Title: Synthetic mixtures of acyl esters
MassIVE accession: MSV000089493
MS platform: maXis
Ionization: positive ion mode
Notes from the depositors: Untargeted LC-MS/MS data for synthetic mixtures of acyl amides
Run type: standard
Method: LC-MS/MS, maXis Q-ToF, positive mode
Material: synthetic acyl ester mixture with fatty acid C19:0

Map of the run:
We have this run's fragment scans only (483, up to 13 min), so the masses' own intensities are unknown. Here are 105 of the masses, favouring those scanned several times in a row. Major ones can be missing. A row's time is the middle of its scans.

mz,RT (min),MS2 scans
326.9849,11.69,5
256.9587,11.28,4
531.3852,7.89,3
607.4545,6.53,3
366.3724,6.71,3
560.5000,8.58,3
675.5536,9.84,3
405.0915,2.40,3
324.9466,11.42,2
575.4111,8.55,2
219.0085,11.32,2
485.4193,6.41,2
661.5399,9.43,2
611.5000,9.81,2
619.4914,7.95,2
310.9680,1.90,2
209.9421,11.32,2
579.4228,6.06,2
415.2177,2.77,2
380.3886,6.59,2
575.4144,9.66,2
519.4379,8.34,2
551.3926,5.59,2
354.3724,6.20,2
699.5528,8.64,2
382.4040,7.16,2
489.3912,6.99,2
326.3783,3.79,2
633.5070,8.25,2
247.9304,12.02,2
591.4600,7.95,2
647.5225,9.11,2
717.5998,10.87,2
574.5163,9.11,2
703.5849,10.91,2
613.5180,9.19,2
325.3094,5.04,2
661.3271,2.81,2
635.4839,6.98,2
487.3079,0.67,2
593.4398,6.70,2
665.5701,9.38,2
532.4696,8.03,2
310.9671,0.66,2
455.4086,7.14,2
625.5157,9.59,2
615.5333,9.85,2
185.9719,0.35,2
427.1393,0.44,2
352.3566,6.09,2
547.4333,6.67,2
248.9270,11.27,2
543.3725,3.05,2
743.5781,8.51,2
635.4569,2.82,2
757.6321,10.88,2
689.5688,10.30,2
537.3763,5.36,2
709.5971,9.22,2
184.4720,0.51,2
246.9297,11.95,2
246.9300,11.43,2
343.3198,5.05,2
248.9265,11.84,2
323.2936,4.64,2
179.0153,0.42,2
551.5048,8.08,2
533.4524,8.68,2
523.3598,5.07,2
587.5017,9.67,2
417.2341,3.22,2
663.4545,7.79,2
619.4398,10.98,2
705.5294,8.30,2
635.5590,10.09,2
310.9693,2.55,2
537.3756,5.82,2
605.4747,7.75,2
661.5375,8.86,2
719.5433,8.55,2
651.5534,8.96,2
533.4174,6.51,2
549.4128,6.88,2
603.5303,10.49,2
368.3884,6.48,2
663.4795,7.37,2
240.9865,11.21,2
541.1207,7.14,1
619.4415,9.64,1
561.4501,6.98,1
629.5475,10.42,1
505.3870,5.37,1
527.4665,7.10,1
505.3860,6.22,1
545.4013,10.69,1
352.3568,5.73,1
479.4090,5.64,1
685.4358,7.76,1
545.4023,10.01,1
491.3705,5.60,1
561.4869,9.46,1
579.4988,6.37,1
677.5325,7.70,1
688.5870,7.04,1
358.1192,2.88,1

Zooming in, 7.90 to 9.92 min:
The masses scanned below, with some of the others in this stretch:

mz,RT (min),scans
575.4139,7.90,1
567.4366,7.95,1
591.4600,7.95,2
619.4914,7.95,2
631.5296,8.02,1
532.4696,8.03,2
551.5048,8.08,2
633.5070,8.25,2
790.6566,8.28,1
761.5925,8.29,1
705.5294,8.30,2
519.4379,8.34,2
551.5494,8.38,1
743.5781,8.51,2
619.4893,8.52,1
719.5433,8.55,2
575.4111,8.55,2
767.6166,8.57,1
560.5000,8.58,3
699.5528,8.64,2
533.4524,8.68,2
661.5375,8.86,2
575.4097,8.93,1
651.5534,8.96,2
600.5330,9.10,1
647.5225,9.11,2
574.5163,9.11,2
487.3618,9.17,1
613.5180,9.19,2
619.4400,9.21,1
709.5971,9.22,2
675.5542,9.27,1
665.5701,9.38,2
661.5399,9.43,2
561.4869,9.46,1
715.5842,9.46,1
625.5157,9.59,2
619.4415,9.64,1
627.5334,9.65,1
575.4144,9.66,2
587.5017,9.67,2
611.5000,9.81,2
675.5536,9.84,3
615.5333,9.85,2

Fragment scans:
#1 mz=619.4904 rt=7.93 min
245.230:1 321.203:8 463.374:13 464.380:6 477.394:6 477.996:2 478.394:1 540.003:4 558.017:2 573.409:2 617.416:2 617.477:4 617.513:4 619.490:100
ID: Tentative composition C36H68NaO6+. This scan alone may not settle the call.
Peak assignments:
m/z 619.490 C36H68NaO6+ (precursor)
m/z 477.394 C30H53O4+
m/z 463.374 C27H52NaO4+
m/z 321.203 C17H30NaO4+

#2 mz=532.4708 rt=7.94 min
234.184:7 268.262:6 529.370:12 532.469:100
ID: C32H63NNaO3+; most likely C32H63NO3 as [M+Na]+. No structure assigned. Another ion of the same compound would help confirm this.
Peak assignments:
m/z 532.469 C32H63NNaO3+ (precursor)
m/z 268.262 C17H34NO+
m/z 234.184 C15H24NO+

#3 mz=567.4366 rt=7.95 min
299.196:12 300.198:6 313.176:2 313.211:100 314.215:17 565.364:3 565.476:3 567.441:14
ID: Candidate ion formulas, none certain: C32H59N2O6+ 0.28. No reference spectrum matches.

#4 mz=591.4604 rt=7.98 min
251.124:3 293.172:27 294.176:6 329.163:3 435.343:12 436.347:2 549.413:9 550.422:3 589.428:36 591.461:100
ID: Tentative composition C34H64NaO6+.
Peak assignments:
m/z 591.461 C34H64NaO6+ (precursor)
m/z 549.413 C31H58NaO6+ (loss of C3H6)
m/z 435.343 C25H48NaO4+
m/z 293.172 C15H26NaO4+

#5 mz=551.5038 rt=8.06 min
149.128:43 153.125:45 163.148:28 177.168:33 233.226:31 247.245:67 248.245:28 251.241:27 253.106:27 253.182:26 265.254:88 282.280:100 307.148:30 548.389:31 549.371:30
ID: The ion is C35H67O4+.

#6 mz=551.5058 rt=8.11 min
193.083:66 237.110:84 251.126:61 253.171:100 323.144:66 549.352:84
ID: Tentative composition C36H63N4+.

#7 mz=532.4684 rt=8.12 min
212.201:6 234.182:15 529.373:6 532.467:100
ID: A weak lead: Cer 32:1;O2, C32H63NO3, [M+Na]+. Another ion of the same compound would help confirm this.
Peak assignments:
m/z 532.467 C32H63NNaO3+ (precursor)
m/z 234.182 C13H25NNaO+
m/z 212.201 C13H26NO+

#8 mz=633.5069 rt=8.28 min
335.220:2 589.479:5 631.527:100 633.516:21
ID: Likely inorganic or metal-containing ion.

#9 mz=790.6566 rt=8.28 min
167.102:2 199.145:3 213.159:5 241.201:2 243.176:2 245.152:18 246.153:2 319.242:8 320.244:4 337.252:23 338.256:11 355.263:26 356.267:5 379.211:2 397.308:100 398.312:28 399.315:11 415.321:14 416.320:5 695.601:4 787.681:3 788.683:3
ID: Tentative composition C48H88NO7+.
Peak assignments:
m/z 415.321 C27H43O3+
m/z 397.308 C27H41O2+
m/z 355.263 C24H35O2+
m/z 337.252 C24H33O+
m/z 319.242 C24H31+
m/z 245.152 C16H21O2+

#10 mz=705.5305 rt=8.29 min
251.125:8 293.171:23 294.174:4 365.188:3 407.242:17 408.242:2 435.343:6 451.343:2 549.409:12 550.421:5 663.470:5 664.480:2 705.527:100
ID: Tentative composition C40H74NaO8+. This scan alone may not settle the call.
Peak assignments:
m/z 705.527 C40H74NaO8+ (precursor)
m/z 549.409 C31H58NaO6+
m/z 451.343 C27H47O5+
m/z 435.343 C25H48NaO4+
m/z 293.171 C15H26NaO4+
m/z 251.125 C12H20NaO4+

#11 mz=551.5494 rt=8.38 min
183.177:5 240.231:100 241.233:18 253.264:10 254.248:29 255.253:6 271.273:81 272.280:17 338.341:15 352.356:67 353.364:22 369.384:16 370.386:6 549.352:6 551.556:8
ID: Candidate ion formulas, none certain: C35H71N2O2+ 0.37. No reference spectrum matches.

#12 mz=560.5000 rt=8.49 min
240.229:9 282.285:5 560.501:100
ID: The ion is C34H67NNaO3+. Another ion of the same compound would help confirm this.

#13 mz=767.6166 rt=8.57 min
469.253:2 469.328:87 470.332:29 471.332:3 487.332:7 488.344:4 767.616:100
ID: Tentative composition C47H84NaO6+. Another ion of the same compound would help confirm this.
Peak assignments:
m/z 767.616 C47H84NaO6+ (precursor)
m/z 469.328 C28H46NaO4+

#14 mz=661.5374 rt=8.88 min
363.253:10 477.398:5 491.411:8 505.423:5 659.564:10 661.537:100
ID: The ion is C39H74NaO6+. This scan alone may not settle the call.
Peak assignments:
m/z 661.537 C39H74NaO6+ (precursor)
m/z 491.411 C31H55O4+
m/z 363.253 C22H35O4+

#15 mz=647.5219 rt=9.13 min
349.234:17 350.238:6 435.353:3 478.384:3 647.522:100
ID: Tentative composition C38H72NaO6+.
Peak assignments:
m/z 647.522 C38H72NaO6+ (precursor)
m/z 349.234 C19H34NaO4+

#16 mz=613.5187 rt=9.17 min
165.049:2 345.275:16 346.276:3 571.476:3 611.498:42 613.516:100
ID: Tentative composition C38H70NaO4+. Another ion of the same compound would help confirm this.

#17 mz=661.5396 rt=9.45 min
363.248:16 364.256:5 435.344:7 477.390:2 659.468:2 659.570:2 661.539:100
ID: Tentative composition C39H74NaO6+.
Peak assignments:
m/z 661.539 C39H74NaO6+ (precursor)
m/z 477.390 C28H54NaO4+
m/z 435.344 C25H48NaO4+
m/z 363.248 C20H36NaO4+

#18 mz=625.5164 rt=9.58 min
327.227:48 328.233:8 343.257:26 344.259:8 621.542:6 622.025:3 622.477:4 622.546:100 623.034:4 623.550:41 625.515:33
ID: Tentative composition C39H70NaO4+. Another ion of the same compound would help confirm this. Some main peaks are unassigned, so the spectrum may be mixed.

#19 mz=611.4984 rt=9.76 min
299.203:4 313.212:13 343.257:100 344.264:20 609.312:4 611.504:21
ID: Tentative composition C38H68NaO4+. This scan alone may not settle the call. Some main peaks are unassigned, so the spectrum may be mixed.

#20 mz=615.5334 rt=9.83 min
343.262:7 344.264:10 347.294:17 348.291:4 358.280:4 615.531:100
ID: The ion is C38H72NaO4+. Another ion of the same compound would help confirm this.

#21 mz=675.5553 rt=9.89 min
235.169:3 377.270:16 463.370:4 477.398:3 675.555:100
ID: Tentative composition C40H76NaO6+. This scan alone may not settle the call.

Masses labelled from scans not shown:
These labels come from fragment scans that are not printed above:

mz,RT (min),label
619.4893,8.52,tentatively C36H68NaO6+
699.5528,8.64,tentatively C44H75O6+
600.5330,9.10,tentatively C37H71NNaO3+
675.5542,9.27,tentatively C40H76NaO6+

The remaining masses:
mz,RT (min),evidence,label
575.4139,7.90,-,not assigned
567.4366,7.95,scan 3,not assigned
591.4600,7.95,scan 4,tentatively C34H64NaO6+
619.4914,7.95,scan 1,tentatively C36H68NaO6+
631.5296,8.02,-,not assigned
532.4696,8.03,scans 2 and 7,"tentatively Cer 32:1;O2, C32H63NO3 [M+Na]+"
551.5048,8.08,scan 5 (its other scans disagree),probably C35H67O4+
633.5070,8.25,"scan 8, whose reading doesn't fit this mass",not assigned
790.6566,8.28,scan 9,tentatively C48H88NO7+
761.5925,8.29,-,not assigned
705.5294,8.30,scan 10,tentatively C40H74NaO8+
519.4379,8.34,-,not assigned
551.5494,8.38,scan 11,not assigned
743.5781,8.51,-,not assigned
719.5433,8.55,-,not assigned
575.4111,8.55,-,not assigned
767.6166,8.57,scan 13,tentatively C47H84NaO6+
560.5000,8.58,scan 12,probably C34H67NNaO3+
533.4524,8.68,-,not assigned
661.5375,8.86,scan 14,probably C39H74NaO6+
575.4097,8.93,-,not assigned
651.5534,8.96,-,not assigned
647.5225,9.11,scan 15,tentatively C38H72NaO6+
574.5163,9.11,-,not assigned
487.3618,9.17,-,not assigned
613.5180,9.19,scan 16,tentatively C38H70NaO4+
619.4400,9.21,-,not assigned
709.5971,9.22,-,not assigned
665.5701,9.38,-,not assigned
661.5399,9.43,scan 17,tentatively C39H74NaO6+
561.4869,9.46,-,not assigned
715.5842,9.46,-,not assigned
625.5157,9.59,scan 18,tentatively C39H70NaO4+ (the spectrum may be mixed)
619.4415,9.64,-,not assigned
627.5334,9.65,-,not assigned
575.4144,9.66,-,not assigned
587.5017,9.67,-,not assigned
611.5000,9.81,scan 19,tentatively C38H68NaO4+ (the spectrum may be mixed)
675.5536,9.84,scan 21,tentatively C40H76NaO6+
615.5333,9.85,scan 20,probably C38H72NaO4+